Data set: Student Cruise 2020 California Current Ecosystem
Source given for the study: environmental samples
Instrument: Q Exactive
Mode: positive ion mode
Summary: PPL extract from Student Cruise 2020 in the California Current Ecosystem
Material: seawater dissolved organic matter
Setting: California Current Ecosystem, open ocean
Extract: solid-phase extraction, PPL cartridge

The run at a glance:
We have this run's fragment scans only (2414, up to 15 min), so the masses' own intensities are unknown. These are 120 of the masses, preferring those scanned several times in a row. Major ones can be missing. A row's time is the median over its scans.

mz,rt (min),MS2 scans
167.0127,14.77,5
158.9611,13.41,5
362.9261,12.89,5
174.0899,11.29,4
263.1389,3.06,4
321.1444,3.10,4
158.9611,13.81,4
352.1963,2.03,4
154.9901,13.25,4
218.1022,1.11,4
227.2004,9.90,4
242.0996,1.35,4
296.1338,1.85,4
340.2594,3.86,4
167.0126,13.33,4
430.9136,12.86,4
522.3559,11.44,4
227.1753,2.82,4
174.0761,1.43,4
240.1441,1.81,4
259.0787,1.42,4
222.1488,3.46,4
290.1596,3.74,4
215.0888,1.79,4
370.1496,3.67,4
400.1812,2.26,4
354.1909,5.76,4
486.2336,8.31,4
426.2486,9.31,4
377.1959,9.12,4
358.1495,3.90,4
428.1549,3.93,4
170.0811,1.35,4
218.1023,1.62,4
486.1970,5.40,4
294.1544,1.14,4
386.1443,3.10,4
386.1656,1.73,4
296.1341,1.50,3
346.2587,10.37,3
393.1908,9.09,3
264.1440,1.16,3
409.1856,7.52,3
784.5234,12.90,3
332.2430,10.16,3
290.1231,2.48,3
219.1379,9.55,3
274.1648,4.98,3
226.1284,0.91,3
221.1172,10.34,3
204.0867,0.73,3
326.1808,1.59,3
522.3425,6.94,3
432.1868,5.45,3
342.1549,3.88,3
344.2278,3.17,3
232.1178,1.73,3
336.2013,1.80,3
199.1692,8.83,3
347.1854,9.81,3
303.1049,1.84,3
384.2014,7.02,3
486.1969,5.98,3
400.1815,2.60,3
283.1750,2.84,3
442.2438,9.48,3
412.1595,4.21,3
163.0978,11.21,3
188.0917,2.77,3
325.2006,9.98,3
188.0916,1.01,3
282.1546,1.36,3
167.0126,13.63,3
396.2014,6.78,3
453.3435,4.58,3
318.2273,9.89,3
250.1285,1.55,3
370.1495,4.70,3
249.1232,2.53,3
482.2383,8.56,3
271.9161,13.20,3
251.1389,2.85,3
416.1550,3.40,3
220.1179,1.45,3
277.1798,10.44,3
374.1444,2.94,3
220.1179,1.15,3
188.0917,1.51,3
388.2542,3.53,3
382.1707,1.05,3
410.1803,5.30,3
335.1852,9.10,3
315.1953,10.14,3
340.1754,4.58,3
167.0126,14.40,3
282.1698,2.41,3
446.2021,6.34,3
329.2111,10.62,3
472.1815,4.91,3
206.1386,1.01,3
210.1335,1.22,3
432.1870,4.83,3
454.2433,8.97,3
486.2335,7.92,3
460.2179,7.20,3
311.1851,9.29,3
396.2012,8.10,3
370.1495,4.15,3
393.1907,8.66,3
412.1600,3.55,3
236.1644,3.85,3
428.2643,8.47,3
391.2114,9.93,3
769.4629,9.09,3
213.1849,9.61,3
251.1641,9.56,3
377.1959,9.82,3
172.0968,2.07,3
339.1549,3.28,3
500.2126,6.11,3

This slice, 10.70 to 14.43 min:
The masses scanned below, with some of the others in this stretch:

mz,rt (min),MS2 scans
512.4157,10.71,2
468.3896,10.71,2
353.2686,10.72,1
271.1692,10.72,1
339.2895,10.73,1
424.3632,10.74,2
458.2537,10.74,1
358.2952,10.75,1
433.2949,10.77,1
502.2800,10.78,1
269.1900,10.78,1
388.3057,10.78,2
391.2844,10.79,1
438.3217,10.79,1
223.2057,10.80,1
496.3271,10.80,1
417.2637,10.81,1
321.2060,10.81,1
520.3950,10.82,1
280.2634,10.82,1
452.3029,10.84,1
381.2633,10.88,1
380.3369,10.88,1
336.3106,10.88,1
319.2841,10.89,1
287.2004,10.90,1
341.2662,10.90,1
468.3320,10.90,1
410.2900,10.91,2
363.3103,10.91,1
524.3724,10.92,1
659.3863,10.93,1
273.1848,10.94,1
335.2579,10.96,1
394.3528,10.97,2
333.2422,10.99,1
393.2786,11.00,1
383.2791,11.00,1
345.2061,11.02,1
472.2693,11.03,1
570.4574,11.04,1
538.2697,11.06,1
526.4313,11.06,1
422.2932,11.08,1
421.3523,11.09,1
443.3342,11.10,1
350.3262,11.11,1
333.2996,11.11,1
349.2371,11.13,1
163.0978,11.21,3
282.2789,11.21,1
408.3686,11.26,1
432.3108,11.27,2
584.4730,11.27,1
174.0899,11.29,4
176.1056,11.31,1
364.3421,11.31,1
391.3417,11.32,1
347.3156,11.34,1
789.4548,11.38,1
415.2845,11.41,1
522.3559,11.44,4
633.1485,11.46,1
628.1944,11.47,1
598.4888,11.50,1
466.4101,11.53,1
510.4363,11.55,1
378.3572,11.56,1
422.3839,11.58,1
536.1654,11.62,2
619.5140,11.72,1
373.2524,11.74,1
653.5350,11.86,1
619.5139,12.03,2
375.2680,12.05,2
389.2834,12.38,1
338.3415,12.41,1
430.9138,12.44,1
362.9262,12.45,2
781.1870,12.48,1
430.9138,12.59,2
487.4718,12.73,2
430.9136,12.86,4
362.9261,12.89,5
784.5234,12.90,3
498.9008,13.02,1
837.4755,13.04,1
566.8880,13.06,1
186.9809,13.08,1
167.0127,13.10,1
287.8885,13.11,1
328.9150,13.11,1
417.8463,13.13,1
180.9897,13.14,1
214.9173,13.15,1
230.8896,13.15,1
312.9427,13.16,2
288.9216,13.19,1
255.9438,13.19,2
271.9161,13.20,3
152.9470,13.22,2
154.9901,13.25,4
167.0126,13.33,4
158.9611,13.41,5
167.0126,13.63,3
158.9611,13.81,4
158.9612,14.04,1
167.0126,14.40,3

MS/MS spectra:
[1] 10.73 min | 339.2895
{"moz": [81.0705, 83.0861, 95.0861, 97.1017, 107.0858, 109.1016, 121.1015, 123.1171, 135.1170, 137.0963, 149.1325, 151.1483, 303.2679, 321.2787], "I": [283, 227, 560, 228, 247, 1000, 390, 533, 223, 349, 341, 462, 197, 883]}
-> The ion is C21H39O3+. (p = 0.99).
Annotated peaks:
- 81.0705 C6H9+
- 83.0861 C6H11+
- 95.0861 C7H11+
- 97.1017 C7H13+
- 107.0858 C8H11+
- 109.1016 C8H13+
- 121.1015 C9H13+
- 123.1171 C9H15+
- 135.1170 C10H15+
- 137.0963 C9H13O+
- 149.1325 C11H17+
- 151.1483 C11H19+

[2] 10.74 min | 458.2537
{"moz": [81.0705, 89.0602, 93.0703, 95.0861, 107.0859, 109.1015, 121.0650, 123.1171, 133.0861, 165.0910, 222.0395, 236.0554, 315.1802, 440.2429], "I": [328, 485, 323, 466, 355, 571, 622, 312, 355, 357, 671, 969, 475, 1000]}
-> The ion is C26H36NO6+. (p = 0.99).
Annotated peaks:
- 81.0705 C6H9+
- 93.0703 C7H9+
- 95.0861 C7H11+
- 107.0859 C8H11+
- 109.1015 C8H13+
- 121.0650 C8H9O+
- 123.1171 C9H15+
- 165.0910 C10H13O2+
- 222.0395 C10H8NO5+
- 236.0554 C11H10NO5+
- 315.1802 C16H27O6+

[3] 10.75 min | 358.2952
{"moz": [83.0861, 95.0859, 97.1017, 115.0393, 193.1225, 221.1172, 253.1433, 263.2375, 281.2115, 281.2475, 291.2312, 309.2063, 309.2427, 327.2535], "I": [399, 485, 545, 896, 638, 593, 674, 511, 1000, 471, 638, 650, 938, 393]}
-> Ion C20H40NO4+, likely [M+NH4]+ of C20H36O4; structure open. A better scan would help confirm this. (p = 0.89).
Annotated peaks:
- 83.0861 C6H11+
- 95.0859 C7H11+
- 97.1017 C7H13+
- 115.0393 C5H7O3+
- 193.1225 C12H17O2+
- 263.2375 C18H31O+
- 281.2115 C17H29O3+
- 281.2475 C18H33O2+ loss of C2H7NO2
- 309.2427 C19H33O3+
- 327.2535 C19H35O4+ loss of CH5N

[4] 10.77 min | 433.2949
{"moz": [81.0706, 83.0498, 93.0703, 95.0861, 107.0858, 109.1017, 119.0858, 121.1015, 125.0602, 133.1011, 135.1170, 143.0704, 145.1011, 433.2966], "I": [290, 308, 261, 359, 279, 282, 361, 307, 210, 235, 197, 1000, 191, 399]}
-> The ion is C26H41O5+. (p = 1.00).
Annotated peaks:
- 81.0706 C6H9+
- 83.0498 C5H7O+
- 93.0703 C7H9+
- 95.0861 C7H11+
- 107.0858 C8H11+
- 109.1017 C8H13+
- 119.0858 C9H11+
- 121.1015 C9H13+
- 125.0602 C7H9O2+
- 133.1011 C10H13+
- 135.1170 C10H15+
- 143.0704 C7H11O3+
- 145.1011 C11H13+
- 433.2966 C26H41O5+ (precursor)

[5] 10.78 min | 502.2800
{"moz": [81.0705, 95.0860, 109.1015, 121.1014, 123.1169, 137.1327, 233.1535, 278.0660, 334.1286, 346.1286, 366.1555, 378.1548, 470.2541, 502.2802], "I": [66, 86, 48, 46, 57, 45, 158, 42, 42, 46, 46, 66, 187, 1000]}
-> Ion C28H40NO7+, likely [M+H]+ of C28H39NO7; structure open. (p = 0.71).
Annotated peaks:
- 81.0705 C6H9+
- 95.0860 C7H11+
- 109.1015 C8H13+
- 121.1014 C9H13+
- 123.1169 C9H15+
- 137.1327 C10H17+
- 233.1535 C15H21O2+
- 278.0660 C13H12NO6+
- 334.1286 C17H20NO6+
- 346.1286 C18H20NO6+
- 366.1555 C18H24NO7+
- 378.1548 C19H24NO7+
- 470.2541 C27H36NO6+ loss of CH4O
- 502.2802 C28H40NO7+ (precursor)

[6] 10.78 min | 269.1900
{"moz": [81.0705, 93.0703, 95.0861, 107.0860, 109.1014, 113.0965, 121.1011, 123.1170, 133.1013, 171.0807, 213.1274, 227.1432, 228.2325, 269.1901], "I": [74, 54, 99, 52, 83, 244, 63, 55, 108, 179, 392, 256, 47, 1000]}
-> The ion is C19H25O+. (p = 0.97).
Annotated peaks:
- 81.0705 C6H9+
- 93.0703 C7H9+
- 95.0861 C7H11+
- 107.0860 C8H11+
- 109.1014 C8H13+
- 113.0965 C7H13O+
- 121.1011 C9H13+
- 123.1170 C9H15+
- 133.1013 C10H13+
- 171.0807 C12H11O+ loss of C7H14
- 213.1274 C15H17O+ loss of C4H8
- 227.1432 C16H19O+ loss of C3H6
- 269.1901 C19H25O+ (precursor)

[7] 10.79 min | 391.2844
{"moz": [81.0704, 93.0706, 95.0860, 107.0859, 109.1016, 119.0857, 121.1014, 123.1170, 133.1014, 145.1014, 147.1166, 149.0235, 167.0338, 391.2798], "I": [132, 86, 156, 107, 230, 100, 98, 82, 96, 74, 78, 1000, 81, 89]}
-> Ion C24H39O4+, likely [M+H]+ of C24H38O4; structure open. (p = 0.85).
Annotated peaks:
- 81.0704 C6H9+
- 93.0706 C7H9+
- 95.0860 C7H11+
- 107.0859 C8H11+
- 109.1016 C8H13+
- 119.0857 C9H11+
- 121.1014 C9H13+
- 123.1170 C9H15+
- 133.1014 C10H13+
- 145.1014 C11H13+
- 147.1166 C11H15+
- 149.0235 C8H5O3+
- 167.0338 C8H7O4+
Ranked candidates for C24H38O4 [M+H]+:
- Dioctyl Phthalate, CCCCCCCCOC(=O)c1ccccc1C(=O)OCCCCCCCC: 0.12
- Apocholic acid, CC(CCC(=O)O)C1CCC2=C3CCC4CC(O)CCC4(C)C3CC(O)C21C: 0.04
- CCCOC(=O)OC1CCC2C3CCC4CC(OC)C=CC4(C)C3CCC12C: 0.04
- not listed: 0.80

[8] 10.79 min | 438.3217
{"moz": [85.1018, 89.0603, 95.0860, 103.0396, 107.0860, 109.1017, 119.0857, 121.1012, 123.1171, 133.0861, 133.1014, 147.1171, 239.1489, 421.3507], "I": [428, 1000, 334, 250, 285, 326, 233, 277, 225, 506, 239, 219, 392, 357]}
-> The ion is C25H44NO5+. (p = 0.91).
Annotated peaks:
- 85.1018 C6H13+
- 95.0860 C7H11+
- 103.0396 C4H7O3+
- 107.0860 C8H11+
- 109.1017 C8H13+
- 119.0857 C9H11+
- 121.1012 C9H13+
- 123.1171 C9H15+
- 133.1014 C10H13+
- 147.1171 C11H15+

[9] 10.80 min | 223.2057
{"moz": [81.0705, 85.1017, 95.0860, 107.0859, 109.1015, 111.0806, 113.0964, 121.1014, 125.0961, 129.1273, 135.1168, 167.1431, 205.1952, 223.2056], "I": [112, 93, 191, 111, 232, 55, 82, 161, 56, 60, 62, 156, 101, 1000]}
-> Ion C15H27O+, likely [M+H]+ of C15H26O; structure open. (p = 0.74).
Annotated peaks:
- 81.0705 C6H9+
- 85.1017 C6H13+
- 95.0860 C7H11+
- 107.0859 C8H11+
- 109.1015 C8H13+
- 111.0806 C7H11O+
- 113.0964 C7H13O+
- 121.1014 C9H13+
- 125.0961 C8H13O+ loss of C7H14
- 129.1273 C8H17O+ loss of C7H10
- 135.1168 C10H15+ loss of C5H12O
- 167.1431 C11H19O+ loss of C4H8
- 205.1952 C15H25+ loss of H2O
- 223.2056 C15H27O+ (precursor)

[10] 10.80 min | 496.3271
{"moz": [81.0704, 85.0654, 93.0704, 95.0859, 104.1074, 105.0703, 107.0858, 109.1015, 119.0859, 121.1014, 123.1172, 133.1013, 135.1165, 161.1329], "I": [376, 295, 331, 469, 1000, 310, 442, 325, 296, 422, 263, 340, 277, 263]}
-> The ion is C27H46NO7+. (p = 0.91).
Annotated peaks:
- 81.0704 C6H9+
- 85.0654 C5H9O+
- 93.0704 C7H9+
- 95.0859 C7H11+
- 104.1074 C5H14NO+
- 105.0703 C8H9+
- 107.0858 C8H11+
- 109.1015 C8H13+
- 119.0859 C9H11+
- 121.1014 C9H13+
- 123.1172 C9H15+
- 133.1013 C10H13+
- 135.1165 C10H15+
- 161.1329 C12H17+

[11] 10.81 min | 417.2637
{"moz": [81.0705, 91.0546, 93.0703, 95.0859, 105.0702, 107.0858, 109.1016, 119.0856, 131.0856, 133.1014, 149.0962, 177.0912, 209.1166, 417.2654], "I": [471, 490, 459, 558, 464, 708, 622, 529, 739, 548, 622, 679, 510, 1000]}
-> The ion is C25H37O5+. (p = 1.00).
Annotated peaks:
- 81.0705 C6H9+
- 91.0546 C7H7+
- 93.0703 C7H9+
- 95.0859 C7H11+
- 105.0702 C8H9+
- 107.0858 C8H11+
- 109.1016 C8H13+
- 119.0856 C9H11+
- 131.0856 C10H11+
- 133.1014 C10H13+
- 149.0962 C10H13O+
- 177.0912 C11H13O2+
- 417.2654 C25H37O5+ (precursor)

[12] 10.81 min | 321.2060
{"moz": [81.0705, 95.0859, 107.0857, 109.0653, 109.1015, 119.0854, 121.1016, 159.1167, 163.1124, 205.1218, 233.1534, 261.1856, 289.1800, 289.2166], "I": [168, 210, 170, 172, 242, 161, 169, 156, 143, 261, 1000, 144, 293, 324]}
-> The ion is C19H29O4+. (p = 1.00).
Annotated peaks:
- 81.0705 C6H9+
- 95.0859 C7H11+
- 107.0857 C8H11+
- 109.0653 C7H9O+
- 109.1015 C8H13+
- 119.0854 C9H11+
- 121.1016 C9H13+
- 159.1167 C12H15+
- 163.1124 C11H15O+
- 233.1534 C15H21O2+ loss of C4H8O2
- 261.1856 C17H25O2+ loss of C2H4O2
- 289.1800 C18H25O3+ loss of CH4O

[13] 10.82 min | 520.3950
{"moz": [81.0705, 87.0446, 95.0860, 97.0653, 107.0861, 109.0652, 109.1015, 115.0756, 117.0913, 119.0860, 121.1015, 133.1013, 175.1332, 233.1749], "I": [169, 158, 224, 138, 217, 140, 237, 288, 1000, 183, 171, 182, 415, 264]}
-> Tentative formulas, best first: C26H54N3O7+, score 0.33. Small ions: 133.1013 C10H13+, 121.1015 C9H13+, 119.0860 C9H11+, 117.0913 C6H13O2+, 115.0756 C6H11O2+, 109.1015 C8H13+, 109.0652 C7H9O+, 107.0861 C8H11+, 97.0653 C6H9O+, 95.0860 C7H11+, 87.0446 C4H7O2+, 81.0705 C6H9+.

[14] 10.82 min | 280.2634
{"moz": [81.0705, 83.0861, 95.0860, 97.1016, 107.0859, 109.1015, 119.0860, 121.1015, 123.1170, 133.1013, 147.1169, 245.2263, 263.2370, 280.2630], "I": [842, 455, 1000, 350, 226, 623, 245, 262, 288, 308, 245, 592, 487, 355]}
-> The ion is C18H34NO+. (p = 0.99).
Annotated peaks:
- 81.0705 C6H9+
- 83.0861 C6H11+
- 95.0860 C7H11+
- 97.1016 C7H13+
- 107.0859 C8H11+
- 109.1015 C8H13+
- 119.0860 C9H11+
- 121.1015 C9H13+
- 123.1170 C9H15+
- 133.1013 C10H13+
- 147.1169 C11H15+
- 245.2263 C18H29+ loss of H2O + NH3
- 263.2370 C18H31O+ loss of NH3
- 280.2630 C18H34NO+ (precursor)

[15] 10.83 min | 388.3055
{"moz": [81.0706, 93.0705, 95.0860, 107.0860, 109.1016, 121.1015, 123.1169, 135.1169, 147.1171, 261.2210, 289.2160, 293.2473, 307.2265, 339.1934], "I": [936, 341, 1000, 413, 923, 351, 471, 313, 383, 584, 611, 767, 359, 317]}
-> Ion C21H42NO5+, likely [M+NH4]+ of C21H38O5; structure open. (p = 0.95).
Annotated peaks:
- 81.0706 C6H9+
- 93.0705 C7H9+
- 95.0860 C7H11+
- 107.0860 C8H11+
- 109.1016 C8H13+
- 121.1015 C9H13+
- 123.1169 C9H15+
- 135.1169 C10H15+
- 147.1171 C11H15+

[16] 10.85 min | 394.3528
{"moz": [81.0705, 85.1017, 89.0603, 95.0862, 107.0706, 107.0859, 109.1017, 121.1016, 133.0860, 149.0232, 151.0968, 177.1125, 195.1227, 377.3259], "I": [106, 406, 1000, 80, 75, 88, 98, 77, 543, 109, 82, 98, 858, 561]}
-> Ion C21H48NO5+, likely [M+NH4]+ of C21H44O5; structure open. (p = 0.94). Likely class: Organooxygen compounds.
Annotated peaks:
- 81.0705 C6H9+
- 85.1017 C6H13+
- 95.0862 C7H11+
- 107.0706 C4H11O3+
- 107.0859 C8H11+
- 109.1017 C8H13+
- 121.1016 C9H13+
- 151.0968 C6H15O4+
- 195.1227 C8H19O5+
Ranked candidates for C21H44O5 [M+NH4]+:
- 2-[2-[2-(2-tridecoxyethoxy)ethoxy]ethoxy]ethanol, CCCCCCCCCCCCCOCCOCCOCCOCCO: 0.39
- 2-[2-[2-[2-(11-methyldodecoxy)ethoxy]ethoxy]ethoxy]ethanol, CC(C)CCCCCCCCCCOCCOCCOCCOCCO: 0.11
- CCCCCCCCCC(C)CCOCCOCCOCCOCCO (in silico): 0.03
- not listed: 0.47

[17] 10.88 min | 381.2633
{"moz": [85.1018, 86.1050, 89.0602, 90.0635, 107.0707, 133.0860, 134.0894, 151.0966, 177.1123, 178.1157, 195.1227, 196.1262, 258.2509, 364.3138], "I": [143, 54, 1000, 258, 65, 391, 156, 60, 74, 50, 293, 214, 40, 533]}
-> Best ion formula, uncertain: C22H37O5+. Another ion of the same compound would help confirm this. (p = 0.67).
Annotated peaks:
- 85.1018 C6H13+
- 107.0707 C4H11O3+
- 151.0966 C6H15O4+
- 195.1227 C8H19O5+
- 196.1262 C15H16+•

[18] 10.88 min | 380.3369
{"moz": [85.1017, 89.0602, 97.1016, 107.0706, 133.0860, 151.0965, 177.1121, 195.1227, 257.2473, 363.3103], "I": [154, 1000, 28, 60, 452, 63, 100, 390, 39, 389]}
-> [M+NH4]+ of C20H42O5; probably 3,6,9,12-Tetraoxatetracosan-1-ol, CCCCCCCCCCCCOCCOCCOCCOCCO or a near isomer. (p = 0.83). Likely class: Organooxygen compounds.
Annotated peaks:
- 85.1017 C6H13+
- 107.0706 C4H11O3+
- 151.0965 C6H15O4+
- 195.1227 C8H19O5+

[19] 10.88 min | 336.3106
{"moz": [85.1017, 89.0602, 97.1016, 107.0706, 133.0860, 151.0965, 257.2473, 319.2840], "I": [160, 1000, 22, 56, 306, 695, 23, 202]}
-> [M+NH4]+ of C18H38O4; probably Triethylene Glycol Monododecyl Ether, CCCCCCCCCCCCOCCOCCOCCO or a near isomer. (p = 0.72). Likely class: Organooxygen compounds.
Annotated peaks:
- 85.1017 C6H13+
- 107.0706 C4H11O3+
- 151.0965 C6H15O4+

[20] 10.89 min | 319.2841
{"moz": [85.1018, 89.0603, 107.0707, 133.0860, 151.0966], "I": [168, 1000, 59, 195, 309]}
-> Appears at about the same time as scan 19, and the two masses fit one molecule, C18H38O4, as [M+NH4]+ there and [M+H]+ here. [M+H]+ of C18H38O4. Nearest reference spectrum Triethylene Glycol Monododecyl Ether, CCCCCCCCCCCCOCCOCCOCCO; the fit is partial, so an isomer is as likely. The spectrum does not place double bonds or branches.
Annotated peaks:
- 85.1018 C6H13+
- 107.0707 C4H11O3+
- 151.0966 C6H15O4+

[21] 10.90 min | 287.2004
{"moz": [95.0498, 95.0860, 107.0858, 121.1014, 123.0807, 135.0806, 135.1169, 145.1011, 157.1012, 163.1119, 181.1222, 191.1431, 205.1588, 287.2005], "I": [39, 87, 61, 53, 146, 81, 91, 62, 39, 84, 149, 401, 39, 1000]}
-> The ion is C19H27O2+. (p = 1.00).
Annotated peaks:
- 95.0498 C6H7O+
- 95.0860 C7H11+
- 107.0858 C8H11+
- 121.1014 C9H13+
- 123.0807 C8H11O+
- 135.0806 C9H11O+
- 135.1169 C10H15+
- 145.1011 C11H13+
- 157.1012 C12H13+
- 163.1119 C11H15O+
- 181.1222 C11H17O2+
- 191.1431 C13H19O+ loss of C6H8O
- 205.1588 C14H21O+ loss of C5H6O
- 287.2005 C19H27O2+ (precursor)

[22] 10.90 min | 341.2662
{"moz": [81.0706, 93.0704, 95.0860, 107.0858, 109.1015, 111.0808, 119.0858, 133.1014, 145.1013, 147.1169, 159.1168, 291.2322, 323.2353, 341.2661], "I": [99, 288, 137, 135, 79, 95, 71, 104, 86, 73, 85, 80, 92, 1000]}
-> Appears at about the same time as scan 19, and the two masses fit one molecule, C18H38O4, as [M+NH4]+ there and [M+Na]+ here. The ion is then C18H38NaO4+.
Annotated peaks:
- 81.0706 C6H9+
- 93.0704 C7H9+
- 95.0860 C7H11+
- 107.0858 C8H11+
- 109.1015 C8H13+
- 111.0808 C7H11O+
- 119.0858 C9H11+
- 133.1014 C10H13+
- 147.1169 C11H15+
- 341.2661 C18H38NaO4+ (precursor)

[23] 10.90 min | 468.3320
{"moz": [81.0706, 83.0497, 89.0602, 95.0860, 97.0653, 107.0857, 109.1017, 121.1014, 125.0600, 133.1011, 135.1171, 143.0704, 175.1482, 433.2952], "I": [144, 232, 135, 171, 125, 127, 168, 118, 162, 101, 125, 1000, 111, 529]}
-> Ion C26H46NO6+, likely [M+NH4]+ of C26H42O6; structure open. (p = 0.98).
Annotated peaks:
- 81.0706 C6H9+
- 83.0497 C5H7O+
- 95.0860 C7H11+
- 97.0653 C6H9O+
- 107.0857 C8H11+
- 109.1017 C8H13+
- 121.1014 C9H13+
- 125.0600 C7H9O2+
- 133.1011 C10H13+
- 135.1171 C10H15+
- 143.0704 C7H11O3+
- 175.1482 C13H19+
- 433.2952 C26H41O5+ loss of H2O + NH3

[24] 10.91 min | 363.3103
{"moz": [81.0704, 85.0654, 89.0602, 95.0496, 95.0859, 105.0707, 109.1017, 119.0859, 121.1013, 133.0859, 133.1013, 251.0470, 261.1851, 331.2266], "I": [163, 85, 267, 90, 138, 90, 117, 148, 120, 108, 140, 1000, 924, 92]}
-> Appears at about the same time as scan 18, and the two masses fit one molecule, C20H42O5, as [M+NH4]+ there and [M+H]+ here. That would make the ion C20H43O5+.

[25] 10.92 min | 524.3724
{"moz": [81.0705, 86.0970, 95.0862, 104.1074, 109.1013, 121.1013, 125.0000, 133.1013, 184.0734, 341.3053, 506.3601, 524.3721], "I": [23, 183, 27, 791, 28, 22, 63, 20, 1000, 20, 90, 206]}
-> LPC 18:0, C26H54NO7P, [M+H]+; lysophosphatidylcholine by its class-specific fragments. Branching and the place of the chain on the backbone are not determined.
Annotated peaks:
- 86.0970 C5H12N+
- 104.1074 C5H14NO+
- 125.0000 C2H6O4P+
- 184.0734 C5H15NO4P+
- 524.3721 C26H55NO7P+ (precursor)

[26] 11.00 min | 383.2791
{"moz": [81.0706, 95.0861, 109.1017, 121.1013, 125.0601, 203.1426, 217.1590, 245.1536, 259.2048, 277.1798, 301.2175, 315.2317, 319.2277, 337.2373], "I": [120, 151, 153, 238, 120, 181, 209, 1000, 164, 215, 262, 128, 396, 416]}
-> Ion C22H39O5+, likely [M+H]+ of C22H38O5; structure open.

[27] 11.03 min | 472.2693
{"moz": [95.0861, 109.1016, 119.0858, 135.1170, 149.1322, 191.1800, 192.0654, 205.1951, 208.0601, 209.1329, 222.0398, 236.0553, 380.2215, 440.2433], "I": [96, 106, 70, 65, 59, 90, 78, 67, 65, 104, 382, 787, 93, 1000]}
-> Ion C27H38NO6+, likely [M+H]+ of C27H37NO6; structure open. (p = 0.87).
Annotated peaks:
- 95.0861 C7H11+
- 109.1016 C8H13+
- 119.0858 C9H11+
- 135.1170 C10H15+
- 149.1322 C11H17+
- 191.1800 C14H23+
- 192.0654 C10H10NO3+
- 205.1951 C15H25+
- 208.0601 C10H10NO4+
- 209.1329 C16H17+
- 222.0398 C10H8NO5+
- 236.0553 C11H10NO5+
- 440.2433 C26H34NO5+ loss of CH4O

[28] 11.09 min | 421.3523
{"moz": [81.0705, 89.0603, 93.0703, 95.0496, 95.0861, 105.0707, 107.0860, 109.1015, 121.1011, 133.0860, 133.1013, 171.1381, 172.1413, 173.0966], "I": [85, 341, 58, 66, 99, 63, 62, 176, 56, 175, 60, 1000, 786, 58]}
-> Ion C23H49O6+, likely [M+H]+ of C23H48O6; structure open. A better scan would help confirm this. (p = 0.70).
Annotated peaks:
- 81.0705 C6H9+
- 93.0703 C7H9+
- 95.0496 C6H7O+
- 95.0861 C7H11+
- 105.0707 C8H9+
- 107.0860 C8H11+
- 109.1015 C8H13+
- 121.1011 C9H13+
- 133.1013 C10H13+
- 171.1381 C10H19O2+
Ranked candidates for C23H48O6 [M+H]+:
- 2-[2-[2-[2-(2-tridecoxyethoxy)ethoxy]ethoxy]ethoxy]ethanol, CCCCCCCCCCCCCOCCOCCOCCOCCOCCO: 0.17
- not listed: 0.83

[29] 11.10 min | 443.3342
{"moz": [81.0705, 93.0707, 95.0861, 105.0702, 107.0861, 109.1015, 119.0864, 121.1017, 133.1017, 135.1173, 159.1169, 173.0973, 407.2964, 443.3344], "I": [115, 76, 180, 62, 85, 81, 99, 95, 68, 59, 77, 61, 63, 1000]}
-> Appears at about the same time as scan 28, and together they fit one molecule, C23H48O6, as [M+H]+ there and [M+Na]+ here. The ion is then C23H48NaO6+.
Annotated peaks:
- 81.0705 C6H9+
- 93.0707 C7H9+
- 95.0861 C7H11+
- 105.0702 C8H9+
- 107.0861 C8H11+
- 109.1015 C8H13+
- 119.0864 C9H11+
- 121.1017 C9H13+
- 133.1017 C10H13+
- 135.1173 C10H15+
- 159.1169 C12H15+
- 443.3344 C23H48NaO6+ (precursor)

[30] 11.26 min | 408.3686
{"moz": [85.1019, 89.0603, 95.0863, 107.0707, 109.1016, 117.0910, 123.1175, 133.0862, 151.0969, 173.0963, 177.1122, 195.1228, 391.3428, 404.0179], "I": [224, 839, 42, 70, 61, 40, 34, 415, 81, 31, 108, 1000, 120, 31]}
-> [M+NH4]+ of C22H46O5; a weak lead is 2-[2-[2-(2-tetradecoxyethoxy)ethoxy]ethoxy]ethanol, CCCCCCCCCCCCCCOCCOCCOCCOCCO or something close to it. (p = 0.67). Likely class: Organooxygen compounds.
Annotated peaks:
- 85.1019 C6H13+
- 95.0863 C7H11+
- 107.0707 C4H11O3+
- 109.1016 C8H13+
- 151.0969 C6H15O4+
- 195.1228 C8H19O5+
- 391.3428 C22H47O5+ loss of NH3

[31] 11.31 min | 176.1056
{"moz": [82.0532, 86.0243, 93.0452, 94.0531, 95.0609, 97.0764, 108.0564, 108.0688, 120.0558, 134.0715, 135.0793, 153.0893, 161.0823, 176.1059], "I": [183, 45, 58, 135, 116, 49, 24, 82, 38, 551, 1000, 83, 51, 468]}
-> Small ions: 161.0823 C8H9N4+, 134.0715 C7H8N3+.

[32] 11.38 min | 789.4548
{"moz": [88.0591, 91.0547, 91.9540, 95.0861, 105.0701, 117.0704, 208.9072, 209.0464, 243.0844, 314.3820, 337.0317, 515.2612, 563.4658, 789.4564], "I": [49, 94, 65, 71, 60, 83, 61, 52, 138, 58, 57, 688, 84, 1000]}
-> Small ions: 117.0704 C9H9+, 105.0701 C8H9+, 95.0861 C7H11+, 91.0547 C7H7+.

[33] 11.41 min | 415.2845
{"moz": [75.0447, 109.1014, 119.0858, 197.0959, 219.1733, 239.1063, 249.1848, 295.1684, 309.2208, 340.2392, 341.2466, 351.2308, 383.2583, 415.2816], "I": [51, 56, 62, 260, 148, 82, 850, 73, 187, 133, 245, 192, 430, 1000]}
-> Small ions: 119.0858 C9H11+, 109.1014 C8H13+, 75.0447 C3H7O2+.

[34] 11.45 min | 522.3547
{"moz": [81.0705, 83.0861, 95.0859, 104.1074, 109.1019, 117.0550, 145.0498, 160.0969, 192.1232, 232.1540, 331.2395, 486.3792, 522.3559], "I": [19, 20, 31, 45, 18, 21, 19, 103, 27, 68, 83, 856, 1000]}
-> Losses from the precursor: HCl to 486.3792. Small ions: 160.0969 C7H14NO3+, 104.1074 C5H14NO+.

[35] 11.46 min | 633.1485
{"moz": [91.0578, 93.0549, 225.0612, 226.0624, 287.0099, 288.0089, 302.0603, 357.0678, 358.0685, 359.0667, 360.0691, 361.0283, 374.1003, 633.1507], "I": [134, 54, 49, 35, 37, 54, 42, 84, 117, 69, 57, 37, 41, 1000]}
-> Small ions: 93.0549 C3H9O3+.

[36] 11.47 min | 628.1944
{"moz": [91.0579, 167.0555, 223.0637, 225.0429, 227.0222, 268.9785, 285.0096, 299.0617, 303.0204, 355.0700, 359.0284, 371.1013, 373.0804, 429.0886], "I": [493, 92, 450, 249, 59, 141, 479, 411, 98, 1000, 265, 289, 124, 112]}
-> Likely siloxane background ion. (p = 0.95)

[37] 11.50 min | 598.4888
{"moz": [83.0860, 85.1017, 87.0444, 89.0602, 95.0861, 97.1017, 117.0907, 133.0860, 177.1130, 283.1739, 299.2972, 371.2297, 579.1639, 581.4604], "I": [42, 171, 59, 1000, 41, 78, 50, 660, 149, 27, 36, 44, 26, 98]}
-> [M+NH4]+ of C31H64O9; a weak lead is CCCCCCCCCCCCCCCOCCOCCOCCOCCOCCOCCOCCOCCO or something close to it. (p = 0.68).
Annotated peaks:
- 83.0860 C6H11+
- 85.1017 C6H13+
- 87.0444 C4H7O2+
- 95.0861 C7H11+
- 97.1017 C7H13+
- 117.0907 C6H13O2+
- 371.2297 C16H35O9+

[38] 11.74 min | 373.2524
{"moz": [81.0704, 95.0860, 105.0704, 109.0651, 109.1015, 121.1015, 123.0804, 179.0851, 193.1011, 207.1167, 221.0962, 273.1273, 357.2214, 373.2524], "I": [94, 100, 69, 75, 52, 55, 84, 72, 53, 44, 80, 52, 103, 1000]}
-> Tentative formulas, best first: C27H33O+, score 0.79; C19H37N2O3S+, score 0.10. Assuming C27H33O+: peaks explained: 357.2214 C26H29O+, 273.1273 C20H17O+, 221.0962 C16H13O+, 207.1167 C16H15+, 193.1011 C15H13+, 179.0851 C14H11+, 123.0804 C8H11O+, 121.1015 C9H13+, 109.1015 C8H13+, 109.0651 C7H9O+, 105.0704 C8H9+, 95.0860 C7H11+, 81.0704 C6H9+.

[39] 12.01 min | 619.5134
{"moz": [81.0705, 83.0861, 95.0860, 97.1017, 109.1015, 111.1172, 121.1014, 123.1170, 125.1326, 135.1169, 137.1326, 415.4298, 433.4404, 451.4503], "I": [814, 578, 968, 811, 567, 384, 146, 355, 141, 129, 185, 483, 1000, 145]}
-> Ion C35H71O8+, likely [M+H]+ of C35H70O8; structure open. (p = 0.99).
Annotated peaks:
- 81.0705 C6H9+
- 83.0861 C6H11+
- 95.0860 C7H11+
- 97.1017 C7H13+
- 109.1015 C8H13+
- 111.1172 C8H15+
- 121.1014 C9H13+
- 123.1170 C9H15+
- 125.1326 C9H17+
- 135.1169 C10H15+
- 137.1326 C10H17+

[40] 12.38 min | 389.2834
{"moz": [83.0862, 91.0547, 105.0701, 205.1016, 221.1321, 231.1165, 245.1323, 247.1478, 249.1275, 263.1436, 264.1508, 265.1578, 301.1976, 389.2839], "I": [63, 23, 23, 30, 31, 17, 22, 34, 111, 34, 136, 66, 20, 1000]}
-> Ion C28H37O+, likely [M+H]+ of C28H36O; structure open. (p = 0.85).
Annotated peaks:
- 83.0862 C6H11+
- 91.0547 C7H7+
- 105.0701 C8H9+
- 205.1016 C16H13+
- 221.1321 C17H17+
- 245.1323 C19H17+
- 249.1275 C18H17O+
- 263.1436 C19H19O+
- 264.1508 C19H20O+•
- 389.2839 C28H37O+ (precursor)
Ranked candidates:
- CC(C)C(C)C=CC(C)C1CC=C2C3=C(C=CC21C)C1(C)CCC(=O)C=C1C=C3 as [M+H]+ (in silico): 0.14
- Colletosterol A, CC(C)C(C)C=CC(C)C1CC(=O)C2=C3C=CC4=CC(O)CCC4(C)C3(O)CCC21C as [M+H-2H2O]+: 0.03
- not listed: 0.83

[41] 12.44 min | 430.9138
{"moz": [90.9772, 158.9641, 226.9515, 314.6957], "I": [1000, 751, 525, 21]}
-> Likely salt cluster ion. (p = 0.84)

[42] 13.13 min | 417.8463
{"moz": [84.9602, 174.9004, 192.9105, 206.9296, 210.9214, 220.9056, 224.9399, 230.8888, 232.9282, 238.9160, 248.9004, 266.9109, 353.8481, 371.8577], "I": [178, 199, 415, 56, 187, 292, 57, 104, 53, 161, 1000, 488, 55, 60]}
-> Likely inorganic or metal-containing ion. (p = 0.80)

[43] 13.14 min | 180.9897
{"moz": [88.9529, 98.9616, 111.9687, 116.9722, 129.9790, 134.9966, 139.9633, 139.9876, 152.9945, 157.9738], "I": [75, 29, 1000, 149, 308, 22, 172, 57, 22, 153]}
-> Likely inorganic or metal-containing ion. (p = 0.80)

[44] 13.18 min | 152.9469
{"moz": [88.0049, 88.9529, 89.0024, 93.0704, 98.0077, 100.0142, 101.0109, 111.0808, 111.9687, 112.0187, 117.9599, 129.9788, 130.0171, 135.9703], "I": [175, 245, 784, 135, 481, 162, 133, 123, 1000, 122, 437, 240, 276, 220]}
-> Not annotated.

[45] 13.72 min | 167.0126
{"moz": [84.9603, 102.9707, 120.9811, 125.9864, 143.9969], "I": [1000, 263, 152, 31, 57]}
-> Likely inorganic or metal-containing ion. (p = 0.80)

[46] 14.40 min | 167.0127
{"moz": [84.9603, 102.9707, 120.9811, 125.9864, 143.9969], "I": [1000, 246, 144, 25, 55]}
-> Likely inorganic or metal-containing ion. (p = 0.80)

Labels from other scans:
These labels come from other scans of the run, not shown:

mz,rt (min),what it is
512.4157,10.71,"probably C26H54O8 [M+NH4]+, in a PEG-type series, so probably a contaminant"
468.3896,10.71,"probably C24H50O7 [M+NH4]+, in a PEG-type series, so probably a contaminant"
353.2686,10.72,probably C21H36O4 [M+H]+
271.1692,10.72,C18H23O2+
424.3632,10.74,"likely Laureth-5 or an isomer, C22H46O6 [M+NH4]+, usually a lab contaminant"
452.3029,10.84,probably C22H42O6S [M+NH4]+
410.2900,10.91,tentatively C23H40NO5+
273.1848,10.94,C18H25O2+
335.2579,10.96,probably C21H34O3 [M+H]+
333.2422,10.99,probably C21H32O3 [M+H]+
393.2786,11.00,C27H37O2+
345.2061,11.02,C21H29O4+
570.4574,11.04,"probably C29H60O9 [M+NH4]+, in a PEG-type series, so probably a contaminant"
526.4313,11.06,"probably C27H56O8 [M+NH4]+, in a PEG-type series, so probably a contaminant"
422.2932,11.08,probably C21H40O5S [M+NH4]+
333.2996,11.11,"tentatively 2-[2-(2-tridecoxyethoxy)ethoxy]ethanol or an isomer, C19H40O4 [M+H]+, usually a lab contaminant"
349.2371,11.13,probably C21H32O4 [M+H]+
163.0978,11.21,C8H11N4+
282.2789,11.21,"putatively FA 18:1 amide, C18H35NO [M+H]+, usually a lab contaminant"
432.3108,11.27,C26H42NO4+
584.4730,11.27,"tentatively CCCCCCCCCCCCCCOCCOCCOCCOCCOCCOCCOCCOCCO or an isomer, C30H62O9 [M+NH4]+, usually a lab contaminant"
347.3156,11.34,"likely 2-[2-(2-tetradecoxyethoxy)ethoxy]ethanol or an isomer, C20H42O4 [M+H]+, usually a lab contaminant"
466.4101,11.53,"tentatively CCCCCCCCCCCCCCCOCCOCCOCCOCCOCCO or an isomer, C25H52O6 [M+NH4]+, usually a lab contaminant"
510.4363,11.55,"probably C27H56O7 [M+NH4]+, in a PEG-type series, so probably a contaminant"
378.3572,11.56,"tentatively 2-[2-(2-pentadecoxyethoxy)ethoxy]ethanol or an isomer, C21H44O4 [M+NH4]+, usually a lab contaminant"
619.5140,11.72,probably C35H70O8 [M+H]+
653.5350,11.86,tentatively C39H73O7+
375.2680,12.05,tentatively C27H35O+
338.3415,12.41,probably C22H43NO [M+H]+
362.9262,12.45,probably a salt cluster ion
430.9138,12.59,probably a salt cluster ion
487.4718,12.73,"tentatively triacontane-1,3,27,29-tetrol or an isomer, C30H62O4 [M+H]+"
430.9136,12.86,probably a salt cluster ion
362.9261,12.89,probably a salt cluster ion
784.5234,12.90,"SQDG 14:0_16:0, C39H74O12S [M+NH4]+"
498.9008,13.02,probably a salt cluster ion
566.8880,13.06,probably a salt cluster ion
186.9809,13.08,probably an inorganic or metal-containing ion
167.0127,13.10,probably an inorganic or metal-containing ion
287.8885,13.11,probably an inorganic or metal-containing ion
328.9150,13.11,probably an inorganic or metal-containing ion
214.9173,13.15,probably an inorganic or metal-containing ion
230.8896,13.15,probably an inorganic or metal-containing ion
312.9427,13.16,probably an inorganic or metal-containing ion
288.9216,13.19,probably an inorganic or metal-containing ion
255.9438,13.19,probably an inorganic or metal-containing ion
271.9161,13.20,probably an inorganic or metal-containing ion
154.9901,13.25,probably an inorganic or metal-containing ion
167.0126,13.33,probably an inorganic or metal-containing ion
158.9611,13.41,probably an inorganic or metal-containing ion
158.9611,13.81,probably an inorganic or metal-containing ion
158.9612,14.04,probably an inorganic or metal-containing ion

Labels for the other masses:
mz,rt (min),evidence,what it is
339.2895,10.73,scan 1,C21H39O3+
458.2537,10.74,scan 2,C26H36NO6+
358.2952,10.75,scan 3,probably C20H36O4 [M+NH4]+
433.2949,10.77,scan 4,C26H41O5+
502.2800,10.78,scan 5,probably C28H39NO7 [M+H]+
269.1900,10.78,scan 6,C19H25O+
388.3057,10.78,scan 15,probably C21H38O5 [M+NH4]+
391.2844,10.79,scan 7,probably C24H38O4 [M+H]+
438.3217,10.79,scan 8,C25H44NO5+
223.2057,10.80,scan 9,probably C15H26O [M+H]+
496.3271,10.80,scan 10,C27H46NO7+
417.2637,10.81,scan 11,C25H37O5+
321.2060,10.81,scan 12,C19H29O4+
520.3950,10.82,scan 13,unknown
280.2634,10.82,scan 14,C18H34NO+
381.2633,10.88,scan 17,tentatively C22H37O5+
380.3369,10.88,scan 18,"likely 3,6,9,12-Tetraoxatetracosan-1-ol or an isomer, C20H42O5 [M+NH4]+, usually a lab contaminant"
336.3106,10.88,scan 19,"likely Triethylene Glycol Monododecyl Ether or an isomer, C18H38O4 [M+NH4]+, usually a lab contaminant"
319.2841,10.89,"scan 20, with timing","probably [M+H]+ of the molecule that gives 336.3106 (likely Triethylene Glycol Monododecyl Ether or an isomer), usually a lab contaminant"
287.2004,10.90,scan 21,C19H27O2+
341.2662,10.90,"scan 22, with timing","probably [M+Na]+ of the molecule that gives 336.3106 (likely Triethylene Glycol Monododecyl Ether or an isomer), usually a lab contaminant"
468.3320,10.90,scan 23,probably C26H42O6 [M+NH4]+
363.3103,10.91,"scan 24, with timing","probably [M+H]+ of the molecule that gives 380.3369 (likely 3,6,9,12-Tetraoxatetracosan-1-ol or an isomer), usually a lab contaminant"
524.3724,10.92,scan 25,"LPC 18:0, C26H54NO7P [M+H]+"
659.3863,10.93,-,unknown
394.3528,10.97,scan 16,"probably C21H44O5 [M+NH4]+, in a PEG-type series, so probably a contaminant"
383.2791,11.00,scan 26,probably C22H38O5 [M+H]+
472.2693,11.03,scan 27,probably C27H37NO6 [M+H]+
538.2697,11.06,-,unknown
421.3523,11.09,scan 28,probably C23H48O6 [M+H]+
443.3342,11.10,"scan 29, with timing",probably [M+Na]+ of the molecule that gives 421.3523 (C23H48O6)
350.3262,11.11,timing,"probably [M+NH4]+ of the molecule that gives 333.2996 (tentatively 2-[2-(2-tridecoxyethoxy)ethoxy]ethanol or an isomer), usually a lab contaminant"
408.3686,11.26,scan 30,"tentatively 2-[2-[2-(2-tetradecoxyethoxy)ethoxy]ethoxy]ethanol or an isomer, C22H46O5 [M+NH4]+, usually a lab contaminant"
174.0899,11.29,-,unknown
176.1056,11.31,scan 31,unknown
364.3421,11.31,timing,"probably [M+NH4]+ of the molecule that gives 347.3156 (likely 2-[2-(2-tetradecoxyethoxy)ethoxy]ethanol or an isomer), usually a lab contaminant"
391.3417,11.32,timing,"probably [M+H]+ of the molecule that gives 408.3686 (C22H46O5), usually a lab contaminant"
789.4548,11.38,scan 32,unknown
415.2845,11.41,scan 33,unknown
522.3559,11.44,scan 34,unknown
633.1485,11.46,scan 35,unknown
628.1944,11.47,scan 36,probably a siloxane background ion
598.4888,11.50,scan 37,"tentatively CCCCCCCCCCCCCCCOCCOCCOCCOCCOCCOCCOCCOCCO or an isomer, C31H64O9 [M+NH4]+, usually a lab contaminant"
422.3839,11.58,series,"likely a PEG-type polymer or detergent, one of a series with steps of C2H4O"
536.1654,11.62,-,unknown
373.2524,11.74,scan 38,unknown
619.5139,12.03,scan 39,probably C35H70O8 [M+H]+
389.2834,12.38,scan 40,probably C28H36O [M+H]+
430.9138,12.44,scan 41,probably a salt cluster ion
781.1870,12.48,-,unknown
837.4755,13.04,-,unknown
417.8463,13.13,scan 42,probably an inorganic or metal-containing ion
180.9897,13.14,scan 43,probably an inorganic or metal-containing ion
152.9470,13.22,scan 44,unknown
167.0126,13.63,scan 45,probably an inorganic or metal-containing ion
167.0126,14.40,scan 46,probably an inorganic or metal-containing ion

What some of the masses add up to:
- At 10.88 min, 2 masses probably come from one molecule, likely 3,6,9,12-Tetraoxatetracosan-1-ol or an isomer (C20H42O5), usually a lab contaminant: 380.3369 [M+NH4]+ and 363.3103 [M+H]+.
- At 10.88 min, 3 masses probably come from one molecule, likely Triethylene Glycol Monododecyl Ether or an isomer (C18H38O4), usually a lab contaminant: 336.3106 [M+NH4]+, 319.2841 [M+H]+ and 341.2662 [M+Na]+.
- At 11.09 min, 2 masses probably come from one molecule, C23H48O6: 421.3523 [M+H]+ and 443.3342 [M+Na]+.
- At 11.11 min, 2 masses probably come from one molecule, tentatively 2-[2-(2-tridecoxyethoxy)ethoxy]ethanol or an isomer (C19H40O4), usually a lab contaminant: 333.2996 [M+H]+ and 350.3262 [M+NH4]+.
- At 11.26 min, 2 masses probably come from one molecule, tentatively 2-[2-[2-(2-tetradecoxyethoxy)ethoxy]ethoxy]ethanol or an isomer (C22H46O5), usually a lab contaminant: 408.3686 [M+NH4]+ and 391.3417 [M+H]+.
- At 11.34 min, 2 masses probably come from one molecule, likely 2-[2-(2-tetradecoxyethoxy)ethoxy]ethanol or an isomer (C20H42O4), usually a lab contaminant: 347.3156 [M+H]+ and 364.3421 [M+NH4]+.